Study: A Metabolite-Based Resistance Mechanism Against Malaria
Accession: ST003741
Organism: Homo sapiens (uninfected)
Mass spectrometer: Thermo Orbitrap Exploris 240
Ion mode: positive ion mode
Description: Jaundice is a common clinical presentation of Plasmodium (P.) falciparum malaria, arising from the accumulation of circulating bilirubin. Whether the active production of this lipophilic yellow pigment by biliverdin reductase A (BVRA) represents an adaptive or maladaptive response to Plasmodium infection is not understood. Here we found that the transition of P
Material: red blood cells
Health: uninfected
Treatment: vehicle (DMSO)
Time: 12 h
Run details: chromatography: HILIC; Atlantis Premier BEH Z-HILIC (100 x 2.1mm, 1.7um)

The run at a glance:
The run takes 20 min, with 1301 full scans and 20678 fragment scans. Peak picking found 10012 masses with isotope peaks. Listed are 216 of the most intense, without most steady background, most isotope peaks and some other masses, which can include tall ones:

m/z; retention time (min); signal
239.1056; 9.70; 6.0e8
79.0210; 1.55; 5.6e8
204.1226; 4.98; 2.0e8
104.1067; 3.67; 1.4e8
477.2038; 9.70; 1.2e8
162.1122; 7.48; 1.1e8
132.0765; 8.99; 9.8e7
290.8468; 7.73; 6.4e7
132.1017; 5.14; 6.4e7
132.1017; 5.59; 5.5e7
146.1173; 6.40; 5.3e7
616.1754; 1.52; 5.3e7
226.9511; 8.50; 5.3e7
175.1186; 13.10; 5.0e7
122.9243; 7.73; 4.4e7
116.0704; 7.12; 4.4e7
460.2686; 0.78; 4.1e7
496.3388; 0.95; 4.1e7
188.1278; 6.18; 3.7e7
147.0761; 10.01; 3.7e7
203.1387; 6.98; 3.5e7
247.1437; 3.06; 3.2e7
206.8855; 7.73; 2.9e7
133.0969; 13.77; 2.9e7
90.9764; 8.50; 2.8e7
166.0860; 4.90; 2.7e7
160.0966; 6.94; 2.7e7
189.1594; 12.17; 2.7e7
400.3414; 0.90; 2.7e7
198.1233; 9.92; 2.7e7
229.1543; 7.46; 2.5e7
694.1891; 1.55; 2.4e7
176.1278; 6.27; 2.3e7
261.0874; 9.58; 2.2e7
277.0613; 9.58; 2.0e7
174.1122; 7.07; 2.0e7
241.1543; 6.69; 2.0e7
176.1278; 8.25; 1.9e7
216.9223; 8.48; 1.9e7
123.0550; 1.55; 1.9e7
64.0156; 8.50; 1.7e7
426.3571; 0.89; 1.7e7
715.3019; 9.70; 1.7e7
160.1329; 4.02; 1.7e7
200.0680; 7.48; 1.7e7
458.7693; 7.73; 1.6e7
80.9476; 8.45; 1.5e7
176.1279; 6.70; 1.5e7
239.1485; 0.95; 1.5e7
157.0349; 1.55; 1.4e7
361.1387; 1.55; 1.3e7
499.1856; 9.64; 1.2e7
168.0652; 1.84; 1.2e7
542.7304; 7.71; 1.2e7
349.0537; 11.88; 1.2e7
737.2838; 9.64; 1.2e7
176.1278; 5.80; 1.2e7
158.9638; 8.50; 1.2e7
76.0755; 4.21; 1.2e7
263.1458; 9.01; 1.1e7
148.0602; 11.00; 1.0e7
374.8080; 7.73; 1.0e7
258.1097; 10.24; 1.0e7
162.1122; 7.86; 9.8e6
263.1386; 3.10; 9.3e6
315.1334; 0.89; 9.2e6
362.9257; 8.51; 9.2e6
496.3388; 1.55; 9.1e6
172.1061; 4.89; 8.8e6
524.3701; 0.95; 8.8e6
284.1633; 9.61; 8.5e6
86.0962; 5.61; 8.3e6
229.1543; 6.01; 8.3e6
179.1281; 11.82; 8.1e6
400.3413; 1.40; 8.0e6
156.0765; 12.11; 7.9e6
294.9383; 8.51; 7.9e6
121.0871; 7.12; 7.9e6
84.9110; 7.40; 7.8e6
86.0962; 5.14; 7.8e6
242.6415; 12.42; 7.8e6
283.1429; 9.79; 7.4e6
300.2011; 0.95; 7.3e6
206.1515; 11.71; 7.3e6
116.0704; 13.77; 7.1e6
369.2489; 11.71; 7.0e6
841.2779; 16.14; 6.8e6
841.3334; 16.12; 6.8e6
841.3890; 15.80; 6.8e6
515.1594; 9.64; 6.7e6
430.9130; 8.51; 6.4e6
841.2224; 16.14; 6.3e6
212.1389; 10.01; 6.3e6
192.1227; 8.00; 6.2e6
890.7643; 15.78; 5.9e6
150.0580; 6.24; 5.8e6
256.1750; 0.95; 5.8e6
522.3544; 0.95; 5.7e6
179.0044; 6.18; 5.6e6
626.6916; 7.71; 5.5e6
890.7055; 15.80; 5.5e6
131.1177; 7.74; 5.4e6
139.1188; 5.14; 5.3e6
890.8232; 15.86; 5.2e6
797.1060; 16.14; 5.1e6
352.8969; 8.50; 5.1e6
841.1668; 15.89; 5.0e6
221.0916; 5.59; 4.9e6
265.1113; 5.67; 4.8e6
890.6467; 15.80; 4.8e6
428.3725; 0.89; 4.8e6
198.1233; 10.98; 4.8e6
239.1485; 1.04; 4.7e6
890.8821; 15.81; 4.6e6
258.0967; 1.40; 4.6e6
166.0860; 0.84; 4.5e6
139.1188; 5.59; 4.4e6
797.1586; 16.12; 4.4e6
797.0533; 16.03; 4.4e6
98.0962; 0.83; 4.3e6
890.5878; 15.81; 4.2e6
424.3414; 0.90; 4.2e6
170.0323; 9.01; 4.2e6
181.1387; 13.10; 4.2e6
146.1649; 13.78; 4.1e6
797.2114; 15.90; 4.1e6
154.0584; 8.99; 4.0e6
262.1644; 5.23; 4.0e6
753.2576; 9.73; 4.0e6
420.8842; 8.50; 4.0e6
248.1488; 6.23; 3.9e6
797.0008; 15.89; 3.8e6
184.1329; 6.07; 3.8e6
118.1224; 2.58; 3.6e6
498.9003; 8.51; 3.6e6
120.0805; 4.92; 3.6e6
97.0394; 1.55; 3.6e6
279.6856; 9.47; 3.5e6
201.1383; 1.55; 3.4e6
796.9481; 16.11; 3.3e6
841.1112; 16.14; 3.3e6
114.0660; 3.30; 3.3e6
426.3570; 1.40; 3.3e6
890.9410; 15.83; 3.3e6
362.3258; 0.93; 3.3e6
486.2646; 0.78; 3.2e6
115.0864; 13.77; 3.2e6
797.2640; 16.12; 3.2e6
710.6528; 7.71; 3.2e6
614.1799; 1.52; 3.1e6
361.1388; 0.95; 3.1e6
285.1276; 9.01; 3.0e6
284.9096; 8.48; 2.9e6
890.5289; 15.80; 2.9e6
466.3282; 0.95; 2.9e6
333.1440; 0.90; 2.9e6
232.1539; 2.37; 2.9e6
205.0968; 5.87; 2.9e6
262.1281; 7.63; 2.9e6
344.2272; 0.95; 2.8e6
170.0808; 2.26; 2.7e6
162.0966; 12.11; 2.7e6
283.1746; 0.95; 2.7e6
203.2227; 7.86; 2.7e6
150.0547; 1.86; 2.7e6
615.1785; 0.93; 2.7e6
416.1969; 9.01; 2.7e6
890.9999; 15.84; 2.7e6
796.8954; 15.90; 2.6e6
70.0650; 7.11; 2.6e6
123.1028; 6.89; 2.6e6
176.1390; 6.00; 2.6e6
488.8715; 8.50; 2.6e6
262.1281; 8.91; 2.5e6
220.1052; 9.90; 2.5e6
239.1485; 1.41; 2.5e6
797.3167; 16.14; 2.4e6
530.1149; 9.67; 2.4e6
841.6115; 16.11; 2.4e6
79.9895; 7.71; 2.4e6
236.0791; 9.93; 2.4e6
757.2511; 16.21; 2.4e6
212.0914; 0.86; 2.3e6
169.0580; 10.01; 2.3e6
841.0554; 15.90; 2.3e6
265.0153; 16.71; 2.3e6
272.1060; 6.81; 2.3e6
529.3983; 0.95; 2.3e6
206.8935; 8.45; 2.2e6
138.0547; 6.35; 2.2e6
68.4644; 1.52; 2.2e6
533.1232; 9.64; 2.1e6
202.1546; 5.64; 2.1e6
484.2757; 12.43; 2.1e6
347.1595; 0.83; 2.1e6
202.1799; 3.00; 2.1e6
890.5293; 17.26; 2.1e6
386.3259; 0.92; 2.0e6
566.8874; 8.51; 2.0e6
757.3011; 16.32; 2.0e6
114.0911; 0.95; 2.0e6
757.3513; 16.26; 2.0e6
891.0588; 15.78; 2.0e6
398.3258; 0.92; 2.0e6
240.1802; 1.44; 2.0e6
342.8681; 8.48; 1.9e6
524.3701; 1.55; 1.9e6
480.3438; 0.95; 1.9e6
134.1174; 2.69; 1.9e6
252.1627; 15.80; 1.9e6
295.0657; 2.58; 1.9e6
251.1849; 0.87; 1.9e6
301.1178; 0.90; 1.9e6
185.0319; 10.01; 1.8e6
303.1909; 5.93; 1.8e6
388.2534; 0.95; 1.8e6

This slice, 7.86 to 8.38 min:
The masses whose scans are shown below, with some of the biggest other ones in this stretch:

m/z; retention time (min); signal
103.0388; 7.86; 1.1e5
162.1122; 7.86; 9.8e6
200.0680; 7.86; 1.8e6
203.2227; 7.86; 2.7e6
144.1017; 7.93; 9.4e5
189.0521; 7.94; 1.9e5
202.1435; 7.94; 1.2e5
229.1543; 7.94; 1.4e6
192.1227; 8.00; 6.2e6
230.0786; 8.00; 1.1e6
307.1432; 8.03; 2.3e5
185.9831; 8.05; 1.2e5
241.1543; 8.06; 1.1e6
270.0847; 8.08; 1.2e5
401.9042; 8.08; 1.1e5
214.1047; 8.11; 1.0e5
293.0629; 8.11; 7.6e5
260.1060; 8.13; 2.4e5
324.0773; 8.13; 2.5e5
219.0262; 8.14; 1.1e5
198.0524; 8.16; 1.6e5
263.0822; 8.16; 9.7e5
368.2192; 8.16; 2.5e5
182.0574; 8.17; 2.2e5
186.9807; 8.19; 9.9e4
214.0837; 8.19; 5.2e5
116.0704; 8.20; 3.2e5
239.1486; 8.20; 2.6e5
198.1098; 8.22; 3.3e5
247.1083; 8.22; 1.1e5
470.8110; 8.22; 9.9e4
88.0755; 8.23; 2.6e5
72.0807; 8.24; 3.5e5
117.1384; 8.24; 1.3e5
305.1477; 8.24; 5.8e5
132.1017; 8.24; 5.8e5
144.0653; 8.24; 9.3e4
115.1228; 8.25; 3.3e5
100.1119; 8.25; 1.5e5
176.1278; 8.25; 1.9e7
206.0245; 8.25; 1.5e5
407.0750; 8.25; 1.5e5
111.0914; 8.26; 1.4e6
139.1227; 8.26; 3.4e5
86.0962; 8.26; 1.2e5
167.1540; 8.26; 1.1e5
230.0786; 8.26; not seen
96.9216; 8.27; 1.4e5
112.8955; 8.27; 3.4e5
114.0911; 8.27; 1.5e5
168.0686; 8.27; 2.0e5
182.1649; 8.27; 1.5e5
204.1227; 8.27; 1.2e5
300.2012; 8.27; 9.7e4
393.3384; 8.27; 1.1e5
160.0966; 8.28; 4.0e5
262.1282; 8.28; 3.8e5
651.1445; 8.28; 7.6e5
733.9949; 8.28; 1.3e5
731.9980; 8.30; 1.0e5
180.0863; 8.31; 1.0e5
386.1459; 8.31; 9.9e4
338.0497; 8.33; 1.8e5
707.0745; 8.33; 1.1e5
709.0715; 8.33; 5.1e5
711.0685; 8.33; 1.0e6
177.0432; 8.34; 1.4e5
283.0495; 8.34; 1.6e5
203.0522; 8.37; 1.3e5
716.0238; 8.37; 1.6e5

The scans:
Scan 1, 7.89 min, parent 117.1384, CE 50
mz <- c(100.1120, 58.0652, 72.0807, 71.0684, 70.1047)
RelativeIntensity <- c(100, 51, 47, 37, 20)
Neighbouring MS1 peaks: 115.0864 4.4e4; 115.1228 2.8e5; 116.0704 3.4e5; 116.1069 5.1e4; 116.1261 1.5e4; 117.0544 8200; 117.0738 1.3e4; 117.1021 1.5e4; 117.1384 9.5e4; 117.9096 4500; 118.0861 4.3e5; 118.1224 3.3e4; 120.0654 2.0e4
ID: Ion C6H17N2+, likely [M+H]+ of C6H16N2; structure open. Confidence 0.95. Class: Organonitrogen compounds.
Fragment ions:
- 100.1120 = C6H14N+ loss of NH3
- 72.0807 = C4H10N+ loss of C2H7N
- 58.0652 = C3H8N+ loss of C3H9N

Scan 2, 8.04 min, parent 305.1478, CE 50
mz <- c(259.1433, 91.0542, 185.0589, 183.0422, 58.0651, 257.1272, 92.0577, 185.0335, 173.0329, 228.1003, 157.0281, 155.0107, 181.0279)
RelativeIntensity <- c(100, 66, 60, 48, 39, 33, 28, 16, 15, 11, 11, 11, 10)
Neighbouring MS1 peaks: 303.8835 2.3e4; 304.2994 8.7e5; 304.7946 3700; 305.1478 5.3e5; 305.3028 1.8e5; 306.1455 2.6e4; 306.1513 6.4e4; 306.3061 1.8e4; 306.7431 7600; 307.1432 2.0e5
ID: Precursor loses CH2O2 to 259.1433. Fragments with one fitting formula: 91.0542 C7H7+, 58.0651 C3H8N+.

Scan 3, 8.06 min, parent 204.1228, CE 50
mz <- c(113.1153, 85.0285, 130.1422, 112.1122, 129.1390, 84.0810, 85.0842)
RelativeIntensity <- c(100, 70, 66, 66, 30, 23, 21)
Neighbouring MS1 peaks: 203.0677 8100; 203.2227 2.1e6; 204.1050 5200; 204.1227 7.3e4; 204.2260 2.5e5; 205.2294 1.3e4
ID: The ion is C9H18NO4+. Much of the strong signal is not assigned to this ion. The spectrum may be mixed.

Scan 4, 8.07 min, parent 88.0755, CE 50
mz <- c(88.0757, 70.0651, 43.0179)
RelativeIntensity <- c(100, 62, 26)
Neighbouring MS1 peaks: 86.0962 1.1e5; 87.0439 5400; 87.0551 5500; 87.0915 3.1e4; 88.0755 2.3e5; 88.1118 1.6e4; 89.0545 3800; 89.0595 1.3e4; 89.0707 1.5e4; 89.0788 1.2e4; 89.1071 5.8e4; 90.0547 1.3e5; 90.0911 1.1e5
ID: Ion C4H10NO+, likely [M+H]+ of C4H9NO; structure open. Confidence 0.88.
Chance of each structure for C4H9NO [M+H]+:
- Dimethylacetamide, CC(=O)N(C)C 0.12
- 3-aminobutan-2-one, CC(=O)C(C)N 0.07
- pyrrolidin-3-ol, OC1CCNC1 0.04
- 2-(1-Aziridinyl)ethanol, OCCN1CC1 0.03
- none of these 0.74
Fragment ions:
- 88.0757 = C4H10NO+ (precursor)
- 70.0651 = C4H8N+ loss of H2O
- 43.0179 = C2H3O+ loss of C2H7N

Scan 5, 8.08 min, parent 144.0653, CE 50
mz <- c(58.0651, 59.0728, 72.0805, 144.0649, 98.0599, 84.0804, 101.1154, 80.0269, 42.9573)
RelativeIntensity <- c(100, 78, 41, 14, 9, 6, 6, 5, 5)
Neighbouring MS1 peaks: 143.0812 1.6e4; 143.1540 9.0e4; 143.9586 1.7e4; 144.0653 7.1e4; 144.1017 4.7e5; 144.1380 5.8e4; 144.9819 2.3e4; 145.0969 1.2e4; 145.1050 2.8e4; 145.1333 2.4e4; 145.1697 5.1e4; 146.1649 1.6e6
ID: The ion is C6H10NO3+. Confidence 0.94.
Fragment ions:
- 144.0649 = C6H10NO3+ (precursor)
- 98.0599 = C5H8NO+ loss of CH2O2
- 72.0805 = C4H10N+ loss of C2O3
- 58.0651 = C3H8N+ loss of C3H2O3

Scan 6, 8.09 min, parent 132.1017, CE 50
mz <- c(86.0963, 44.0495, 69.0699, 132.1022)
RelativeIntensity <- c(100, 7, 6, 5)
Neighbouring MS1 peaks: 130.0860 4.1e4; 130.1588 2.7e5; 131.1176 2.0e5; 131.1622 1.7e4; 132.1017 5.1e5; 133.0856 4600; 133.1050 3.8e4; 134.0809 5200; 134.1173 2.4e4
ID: [M+H]+ of C6H13NO2; probably Leucine, CC(C)CC(N)C(=O)O or a near isomer. Confidence 0.82. Class: Carboxylic acids and derivatives.
Fragment ions:
- 132.1022 = C6H14NO2+ (precursor)
- 86.0963 = C5H12N+ loss of CH2O2
- 69.0699 = C5H9+ loss of CH5NO2
- 44.0495 = C2H6N+ loss of C4H8O2

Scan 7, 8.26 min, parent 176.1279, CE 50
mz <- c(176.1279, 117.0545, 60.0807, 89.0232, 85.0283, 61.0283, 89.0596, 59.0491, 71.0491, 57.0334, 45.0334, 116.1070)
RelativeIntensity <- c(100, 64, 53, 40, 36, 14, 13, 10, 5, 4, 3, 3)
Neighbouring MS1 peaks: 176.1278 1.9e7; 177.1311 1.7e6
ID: Level 3: related to the [M+H]+ ion of Carnitine, C[N+](C)(C)CC(O)CC(=O)[O-], with +CH2 (+14.0157 Da). Likely C8H17NO3, observed as [M+H]+. The formula is firmer than the structure.
Fragment ions:
- 176.1279 = C8H18NO3+ (precursor)
- 117.0545 = C5H9O3+ loss of C3H9N
- 116.1070 = C6H14NO+ loss of C2H4O2
- 85.0283 = C4H5O2+
- 71.0491 = C4H7O+
- 61.0283 = C2H5O2+
- 60.0807 = C3H10N+
- 57.0334 = C3H5O+

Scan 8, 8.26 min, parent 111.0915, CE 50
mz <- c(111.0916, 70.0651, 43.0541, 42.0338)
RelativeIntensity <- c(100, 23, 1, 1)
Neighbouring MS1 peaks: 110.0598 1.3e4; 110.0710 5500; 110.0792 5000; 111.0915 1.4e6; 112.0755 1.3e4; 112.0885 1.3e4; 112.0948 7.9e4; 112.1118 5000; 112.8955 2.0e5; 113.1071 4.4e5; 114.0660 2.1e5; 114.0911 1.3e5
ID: The ion is C6H11N2+. Confidence 0.99.
Fragment ions:
- 111.0916 = C6H11N2+ (precursor)
- 70.0651 = C4H8N+ loss of C2H3N
- 43.0541 = C3H7+ loss of C3H4N2

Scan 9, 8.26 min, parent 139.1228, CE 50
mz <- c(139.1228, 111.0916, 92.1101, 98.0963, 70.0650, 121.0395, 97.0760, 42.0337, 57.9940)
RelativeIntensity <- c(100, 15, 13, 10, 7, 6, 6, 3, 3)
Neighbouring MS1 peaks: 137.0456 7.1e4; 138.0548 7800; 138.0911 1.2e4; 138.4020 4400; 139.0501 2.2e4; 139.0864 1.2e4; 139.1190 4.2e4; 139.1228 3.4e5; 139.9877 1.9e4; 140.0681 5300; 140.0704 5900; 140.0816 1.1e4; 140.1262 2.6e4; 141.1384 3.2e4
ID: The ion is C8H15N2+. Confidence 1.00.
Fragment ions:
- 139.1228 = C8H15N2+ (precursor)
- 111.0916 = C6H11N2+ loss of C2H4
- 98.0963 = C6H12N+ loss of C2H3N
- 97.0760 = C5H9N2+ loss of C3H6
- 70.0650 = C4H8N+ loss of C4H7N
- 42.0337 = C2H4N+ loss of C6H11N

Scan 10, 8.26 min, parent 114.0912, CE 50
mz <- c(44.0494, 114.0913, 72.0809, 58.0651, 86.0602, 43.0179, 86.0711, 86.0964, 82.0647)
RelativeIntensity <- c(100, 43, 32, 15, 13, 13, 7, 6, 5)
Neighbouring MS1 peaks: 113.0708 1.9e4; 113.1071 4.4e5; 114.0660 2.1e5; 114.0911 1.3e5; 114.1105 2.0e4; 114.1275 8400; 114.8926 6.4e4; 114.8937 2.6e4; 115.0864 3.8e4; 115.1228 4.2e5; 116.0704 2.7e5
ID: The ion is C6H12NO+. Confidence 0.97.
Fragment ions:
- 114.0913 = C6H12NO+ (precursor)
- 86.0964 = C5H12N+ loss of CO
- 86.0602 = C4H8NO+ loss of C2H4
- 82.0647 = C5H8N+ loss of CH4O
- 72.0809 = C4H10N+ loss of C2H2O
- 58.0651 = C3H8N+ loss of C3H4O
- 44.0494 = C2H6N+ loss of C4H6O
- 43.0179 = C2H3O+ loss of C4H9N

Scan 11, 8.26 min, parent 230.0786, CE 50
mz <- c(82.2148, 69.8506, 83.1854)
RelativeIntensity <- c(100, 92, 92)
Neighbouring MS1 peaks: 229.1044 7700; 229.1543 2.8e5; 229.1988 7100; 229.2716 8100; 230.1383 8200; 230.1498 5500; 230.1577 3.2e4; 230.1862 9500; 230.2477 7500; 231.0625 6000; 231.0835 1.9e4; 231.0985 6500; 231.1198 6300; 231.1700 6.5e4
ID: The ion is C8H17KNO4+. Another ion of the same compound would help confirm this. Much of the strong signal is not assigned to this ion.

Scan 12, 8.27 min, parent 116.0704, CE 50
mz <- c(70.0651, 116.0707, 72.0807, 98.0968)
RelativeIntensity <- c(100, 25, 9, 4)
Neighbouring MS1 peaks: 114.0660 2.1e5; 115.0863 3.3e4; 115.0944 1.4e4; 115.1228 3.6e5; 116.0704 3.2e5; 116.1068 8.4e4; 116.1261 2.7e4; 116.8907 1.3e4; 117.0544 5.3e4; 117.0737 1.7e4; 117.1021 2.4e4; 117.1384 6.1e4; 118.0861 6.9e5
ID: [M+H]+ of C5H9NO2: Proline, O=C(O)C1CCCN1. Confidence 0.96. Class: Carboxylic acids and derivatives.
Chance of each structure for C5H9NO2 [M+H]+:
- Proline, O=C(O)C1CCCN1 0.96
- none of these 0.04
Fragment ions:
- 116.0707 = C5H10NO2+ (precursor)
- 72.0807 = C4H10N+ loss of CO2
- 70.0651 = C4H8N+ pyrrolinium (proline/pyrrolidine immonium)

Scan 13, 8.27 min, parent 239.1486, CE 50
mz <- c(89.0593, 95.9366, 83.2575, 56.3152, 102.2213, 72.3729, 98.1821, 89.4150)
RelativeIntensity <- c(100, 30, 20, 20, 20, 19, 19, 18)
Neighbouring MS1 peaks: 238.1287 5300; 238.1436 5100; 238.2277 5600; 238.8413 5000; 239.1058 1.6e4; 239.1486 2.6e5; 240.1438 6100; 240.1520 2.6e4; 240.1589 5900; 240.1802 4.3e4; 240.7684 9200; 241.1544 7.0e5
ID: The ion is C10H23O6+. A better scan would help confirm this. Much of the strong signal is not assigned to this ion.

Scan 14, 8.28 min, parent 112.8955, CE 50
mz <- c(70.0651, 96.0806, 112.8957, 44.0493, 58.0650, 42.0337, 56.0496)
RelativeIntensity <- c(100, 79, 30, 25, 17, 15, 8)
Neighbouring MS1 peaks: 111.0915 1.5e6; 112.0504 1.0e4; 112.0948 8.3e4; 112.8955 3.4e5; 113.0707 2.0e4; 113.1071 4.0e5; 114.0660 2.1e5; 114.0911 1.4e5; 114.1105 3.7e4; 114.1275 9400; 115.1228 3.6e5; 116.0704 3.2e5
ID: Unassigned. The spectrum may be mixed.

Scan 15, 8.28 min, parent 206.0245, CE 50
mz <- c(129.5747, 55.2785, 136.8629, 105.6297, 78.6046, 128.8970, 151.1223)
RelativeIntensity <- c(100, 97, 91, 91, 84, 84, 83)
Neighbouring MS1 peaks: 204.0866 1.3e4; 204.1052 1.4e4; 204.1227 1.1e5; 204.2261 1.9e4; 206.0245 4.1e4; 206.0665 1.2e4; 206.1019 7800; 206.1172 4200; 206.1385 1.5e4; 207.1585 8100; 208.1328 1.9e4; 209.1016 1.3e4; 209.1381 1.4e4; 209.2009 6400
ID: Tentative composition C5H13KNO3S+. Another ion of the same compound would help confirm this. Much of the strong signal is not assigned to this ion.

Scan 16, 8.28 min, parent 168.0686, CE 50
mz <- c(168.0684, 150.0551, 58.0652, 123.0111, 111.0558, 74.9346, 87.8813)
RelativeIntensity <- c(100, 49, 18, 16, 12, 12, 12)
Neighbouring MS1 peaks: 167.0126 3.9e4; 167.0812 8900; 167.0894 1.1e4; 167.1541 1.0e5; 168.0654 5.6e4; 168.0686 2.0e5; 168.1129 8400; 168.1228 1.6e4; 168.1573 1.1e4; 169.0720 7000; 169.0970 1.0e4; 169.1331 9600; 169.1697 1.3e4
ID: Tentative composition C5H14NO3S+. A better scan would help confirm this.

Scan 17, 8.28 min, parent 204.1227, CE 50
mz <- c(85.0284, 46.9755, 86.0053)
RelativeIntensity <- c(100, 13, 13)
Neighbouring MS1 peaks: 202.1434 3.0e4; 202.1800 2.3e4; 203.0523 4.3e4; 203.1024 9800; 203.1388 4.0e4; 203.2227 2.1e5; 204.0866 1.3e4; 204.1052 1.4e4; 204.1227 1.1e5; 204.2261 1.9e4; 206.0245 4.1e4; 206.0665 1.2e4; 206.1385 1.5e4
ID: The ion is C9H18NO4+. Confidence 1.00.
Fragment ions:
- 85.0284 = C4H5O2+

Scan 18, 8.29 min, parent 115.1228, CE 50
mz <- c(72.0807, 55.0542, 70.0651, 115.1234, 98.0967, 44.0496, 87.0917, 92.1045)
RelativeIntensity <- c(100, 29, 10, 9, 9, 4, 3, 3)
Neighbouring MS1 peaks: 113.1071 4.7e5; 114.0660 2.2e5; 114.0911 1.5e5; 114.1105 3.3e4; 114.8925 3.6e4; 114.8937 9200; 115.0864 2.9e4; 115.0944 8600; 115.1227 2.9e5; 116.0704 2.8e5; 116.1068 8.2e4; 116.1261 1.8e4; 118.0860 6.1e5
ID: Ion C6H15N2+, likely [M+H]+ of C6H14N2; structure open. Confidence 0.74.
Chance of each structure for C6H14N2 [M+H]+:
- 2,4,5-trimethylimidazolidine, CC1NC(C)C(C)N1 0.05
- 2-methyl-1,3-diazepane, CC1NCCCCN1 0.04
- N'-ethenylbutane-1,4-diamine, C=CNCCCCN 0.04
- 2-(aziridin-1-yl)-2-methylpropan-1-amine, CC(C)(CN)N1CC1 0.03
- none of these 0.84
Fragment ions:
- 115.1234 = C6H15N2+ (precursor)
- 98.0967 = C6H12N+ loss of NH3
- 72.0807 = C4H10N+ loss of C2H5N
- 70.0651 = C4H8N+ loss of C2H7N
- 55.0542 = C4H7+ loss of C2H8N2

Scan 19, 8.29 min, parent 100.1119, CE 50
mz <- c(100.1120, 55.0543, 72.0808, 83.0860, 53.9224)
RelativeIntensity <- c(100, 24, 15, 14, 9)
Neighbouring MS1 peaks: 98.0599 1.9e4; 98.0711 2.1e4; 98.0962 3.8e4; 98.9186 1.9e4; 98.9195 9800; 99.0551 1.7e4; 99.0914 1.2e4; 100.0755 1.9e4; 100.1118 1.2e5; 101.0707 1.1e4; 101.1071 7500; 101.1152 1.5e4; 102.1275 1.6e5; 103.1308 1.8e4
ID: Ion C6H14N+, likely [M+H]+ of C6H13N; structure open. Confidence 0.85. Class: Organonitrogen compounds.
Chance of each structure for C6H13N [M+H]+:
- Cyclohexylamine, NC1CCCCC1 0.21
- 2-ethyl-3-methylcyclopropan-1-amine, CCC1C(C)C1N 0.12
- 2,3-dimethylbut-3-en-1-amine, C=C(C)C(C)CN 0.04
- none of these 0.63
Fragment ions:
- 100.1120 = C6H14N+ (precursor)
- 83.0860 = C6H11+ loss of NH3
- 72.0808 = C4H10N+ loss of C2H4
- 55.0543 = C4H7+ loss of C2H7N

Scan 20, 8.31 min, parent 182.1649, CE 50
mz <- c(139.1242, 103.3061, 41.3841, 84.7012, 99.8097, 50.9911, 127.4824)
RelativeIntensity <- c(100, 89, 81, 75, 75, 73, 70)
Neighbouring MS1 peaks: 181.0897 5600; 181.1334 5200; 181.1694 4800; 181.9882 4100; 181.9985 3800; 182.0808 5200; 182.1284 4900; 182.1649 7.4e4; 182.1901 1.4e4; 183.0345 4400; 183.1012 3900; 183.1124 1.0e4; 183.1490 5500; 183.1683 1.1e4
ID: The ion is C10H20N3+. A better scan would help confirm this. Much of the strong signal is not assigned to this ion.

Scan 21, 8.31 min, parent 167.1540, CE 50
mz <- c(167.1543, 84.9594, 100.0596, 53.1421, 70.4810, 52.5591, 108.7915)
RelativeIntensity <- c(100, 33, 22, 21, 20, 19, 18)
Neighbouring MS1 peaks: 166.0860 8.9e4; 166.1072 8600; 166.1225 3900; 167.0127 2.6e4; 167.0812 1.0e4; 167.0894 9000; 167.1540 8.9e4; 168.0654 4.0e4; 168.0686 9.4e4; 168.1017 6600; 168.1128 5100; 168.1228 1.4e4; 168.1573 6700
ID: Tentative composition C10H19N2+. Another ion of the same compound would help confirm this. Much of the strong signal is not assigned to this ion.

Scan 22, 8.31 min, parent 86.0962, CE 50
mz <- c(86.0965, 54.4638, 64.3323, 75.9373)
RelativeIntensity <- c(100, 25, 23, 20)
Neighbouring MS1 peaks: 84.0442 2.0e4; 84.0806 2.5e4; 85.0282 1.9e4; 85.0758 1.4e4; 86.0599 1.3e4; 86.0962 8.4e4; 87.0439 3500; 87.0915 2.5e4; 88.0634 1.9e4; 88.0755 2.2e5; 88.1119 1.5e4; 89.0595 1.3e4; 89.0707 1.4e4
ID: The ion is C5H12N+. A better scan would help confirm this.

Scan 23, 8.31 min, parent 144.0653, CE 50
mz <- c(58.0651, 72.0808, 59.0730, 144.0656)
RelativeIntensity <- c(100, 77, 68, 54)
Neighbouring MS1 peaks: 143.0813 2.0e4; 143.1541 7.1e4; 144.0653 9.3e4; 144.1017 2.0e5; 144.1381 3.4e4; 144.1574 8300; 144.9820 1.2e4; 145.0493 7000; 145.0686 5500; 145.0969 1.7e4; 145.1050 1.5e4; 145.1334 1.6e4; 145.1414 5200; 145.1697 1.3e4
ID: The ion is C6H10NO3+. Confidence 0.94.
Fragment ions:
- 144.0656 = C6H10NO3+ (precursor)
- 72.0808 = C4H10N+ loss of C2O3
- 58.0651 = C3H8N+ loss of C3H2O3

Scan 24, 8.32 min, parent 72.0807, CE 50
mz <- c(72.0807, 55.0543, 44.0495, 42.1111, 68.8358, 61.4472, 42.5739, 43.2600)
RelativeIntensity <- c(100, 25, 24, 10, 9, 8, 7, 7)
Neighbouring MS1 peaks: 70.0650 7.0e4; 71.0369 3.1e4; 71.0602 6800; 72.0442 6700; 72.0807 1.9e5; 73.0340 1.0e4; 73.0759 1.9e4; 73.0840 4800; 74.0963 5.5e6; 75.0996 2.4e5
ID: Ion C4H10N+, likely [M+H]+ of C4H9N; structure open. Confidence 0.88.
Chance of each structure for C4H9N [M+H]+:
- Pyrrolidine, C1CCNC1 0.18
- butan-1-imine, CCCC=N 0.03
- none of these 0.79
Fragment ions:
- 72.0807 = C4H10N+ (precursor)
- 55.0543 = C4H7+ loss of NH3
- 44.0495 = C2H6N+ loss of C2H4

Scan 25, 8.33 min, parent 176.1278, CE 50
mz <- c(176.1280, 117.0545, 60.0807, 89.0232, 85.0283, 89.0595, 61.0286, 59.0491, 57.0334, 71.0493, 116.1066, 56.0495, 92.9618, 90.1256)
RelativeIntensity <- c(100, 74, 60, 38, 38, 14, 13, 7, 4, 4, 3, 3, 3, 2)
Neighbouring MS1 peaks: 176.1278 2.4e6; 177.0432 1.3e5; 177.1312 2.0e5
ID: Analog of Carnitine (C[N+](C)(C)CC(O)CC(=O)[O-]); mass difference +14.0157, +CH2. Ion C8H18NO3+, neutral C8H17NO3. The link is tentative.
Fragment ions:
- 176.1280 = C8H18NO3+ (precursor)
- 117.0545 = C5H9O3+ loss of C3H9N
- 116.1066 = C6H14NO+ loss of C2H4O2
- 85.0283 = C4H5O2+
- 71.0493 = C4H7O+
- 61.0286 = C2H5O2+
- 60.0807 = C3H10N+
- 57.0334 = C3H5O+

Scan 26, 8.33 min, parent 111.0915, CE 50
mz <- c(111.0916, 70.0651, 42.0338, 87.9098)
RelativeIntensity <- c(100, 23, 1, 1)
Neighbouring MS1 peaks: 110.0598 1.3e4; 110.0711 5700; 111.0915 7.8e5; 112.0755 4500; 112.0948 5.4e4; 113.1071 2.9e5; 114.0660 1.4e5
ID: The ion is C6H11N2+. Confidence 0.99.
Fragment ions:
- 111.0916 = C6H11N2+ (precursor)
- 70.0651 = C4H8N+ loss of C2H3N
- 42.0338 = C2H4N+ loss of C4H7N

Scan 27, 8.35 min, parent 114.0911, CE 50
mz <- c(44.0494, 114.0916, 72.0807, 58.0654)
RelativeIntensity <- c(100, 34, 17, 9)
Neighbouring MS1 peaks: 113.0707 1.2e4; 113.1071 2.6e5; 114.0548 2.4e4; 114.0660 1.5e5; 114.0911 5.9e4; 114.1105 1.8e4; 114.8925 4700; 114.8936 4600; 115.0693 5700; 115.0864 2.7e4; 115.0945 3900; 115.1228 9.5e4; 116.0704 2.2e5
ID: The ion is C6H12NO+. Confidence 0.97.
Fragment ions:
- 114.0916 = C6H12NO+ (precursor)
- 72.0807 = C4H10N+ loss of C2H2O
- 58.0654 = C3H8N+ loss of C3H4O
- 44.0494 = C2H6N+ loss of C4H6O

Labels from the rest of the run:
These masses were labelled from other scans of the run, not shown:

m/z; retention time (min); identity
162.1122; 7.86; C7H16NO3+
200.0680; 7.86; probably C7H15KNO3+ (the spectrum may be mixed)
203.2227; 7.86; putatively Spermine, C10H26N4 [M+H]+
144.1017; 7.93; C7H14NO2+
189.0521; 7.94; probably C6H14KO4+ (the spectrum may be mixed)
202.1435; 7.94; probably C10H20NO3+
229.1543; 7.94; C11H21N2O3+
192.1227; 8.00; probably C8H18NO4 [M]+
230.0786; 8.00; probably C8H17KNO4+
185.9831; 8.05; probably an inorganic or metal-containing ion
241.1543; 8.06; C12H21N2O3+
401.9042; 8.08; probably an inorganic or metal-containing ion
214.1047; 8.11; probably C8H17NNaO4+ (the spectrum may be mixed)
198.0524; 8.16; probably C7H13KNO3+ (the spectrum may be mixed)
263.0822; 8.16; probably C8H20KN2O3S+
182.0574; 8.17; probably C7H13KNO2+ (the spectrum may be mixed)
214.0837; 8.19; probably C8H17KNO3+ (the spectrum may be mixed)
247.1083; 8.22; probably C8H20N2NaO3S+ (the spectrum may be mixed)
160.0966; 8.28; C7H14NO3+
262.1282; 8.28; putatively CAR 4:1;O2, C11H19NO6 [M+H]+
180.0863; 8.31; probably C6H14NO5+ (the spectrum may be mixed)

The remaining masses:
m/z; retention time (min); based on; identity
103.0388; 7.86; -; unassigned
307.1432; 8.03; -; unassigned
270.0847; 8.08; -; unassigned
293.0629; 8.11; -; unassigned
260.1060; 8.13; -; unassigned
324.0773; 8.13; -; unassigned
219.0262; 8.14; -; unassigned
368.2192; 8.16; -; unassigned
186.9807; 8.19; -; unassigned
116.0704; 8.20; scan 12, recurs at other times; Proline, C5H9NO2 [M+H]+ (perhaps background, or a peak's tail)
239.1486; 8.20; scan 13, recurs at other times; probably C10H23O6+ (the spectrum may be mixed) (perhaps background, or a peak's tail)
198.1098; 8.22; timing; probably [M+Na]+ of the molecule that gives 176.1278 (C8H17NO3)
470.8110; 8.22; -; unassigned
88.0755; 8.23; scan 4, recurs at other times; probably C4H9NO [M+H]+ (perhaps background, or a peak's tail)
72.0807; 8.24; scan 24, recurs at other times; probably C4H9N [M+H]+ (perhaps background, or a peak's tail)
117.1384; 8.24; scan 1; probably C6H16N2 [M+H]+
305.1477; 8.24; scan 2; unassigned
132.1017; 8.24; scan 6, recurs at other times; likely Leucine or an isomer, C6H13NO2 [M+H]+ (perhaps background, or a peak's tail)
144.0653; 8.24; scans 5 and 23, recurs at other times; C6H10NO3+ (perhaps background, or a peak's tail)
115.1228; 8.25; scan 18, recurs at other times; probably C6H14N2 [M+H]+ (perhaps background, or a peak's tail)
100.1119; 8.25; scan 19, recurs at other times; probably C6H13N [M+H]+ (perhaps background, or a peak's tail)
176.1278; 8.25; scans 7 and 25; probably C8H17NO3 [M+H]+
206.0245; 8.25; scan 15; tentatively C5H13KNO3S+ (the spectrum may be mixed)
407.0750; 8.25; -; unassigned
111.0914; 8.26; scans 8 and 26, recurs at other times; C6H11N2+ (perhaps background, or a peak's tail)
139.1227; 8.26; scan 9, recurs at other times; C8H15N2+ (perhaps background, or a peak's tail)
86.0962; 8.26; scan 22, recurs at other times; probably C5H12N+ (perhaps background, or a peak's tail)
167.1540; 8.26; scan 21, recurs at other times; tentatively C10H19N2+ (the spectrum may be mixed) (perhaps background, or a peak's tail)
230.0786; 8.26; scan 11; probably C8H17KNO4+ (the spectrum may be mixed) (not in the survey scan, so doubtful)
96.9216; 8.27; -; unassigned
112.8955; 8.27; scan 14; unassigned
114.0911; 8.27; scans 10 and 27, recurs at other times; C6H12NO+ (perhaps background, or a peak's tail)
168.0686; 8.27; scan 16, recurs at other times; tentatively C5H14NO3S+ (perhaps background, or a peak's tail)
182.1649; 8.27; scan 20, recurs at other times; probably C10H20N3+ (the spectrum may be mixed) (perhaps background, or a peak's tail)
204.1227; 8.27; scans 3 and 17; probably C9H18NO4+ (the spectrum may be mixed)
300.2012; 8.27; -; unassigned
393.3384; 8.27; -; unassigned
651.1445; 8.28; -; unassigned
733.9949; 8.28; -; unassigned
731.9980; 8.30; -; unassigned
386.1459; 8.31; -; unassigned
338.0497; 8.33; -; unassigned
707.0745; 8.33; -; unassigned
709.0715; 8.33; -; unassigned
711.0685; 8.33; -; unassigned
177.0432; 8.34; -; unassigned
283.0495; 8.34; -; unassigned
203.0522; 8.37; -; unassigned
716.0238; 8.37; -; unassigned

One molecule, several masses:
- At 8.25 min, 2 masses probably come from one molecule, C8H17NO3: 176.1278 [M+H]+ and 198.1098 [M+Na]+.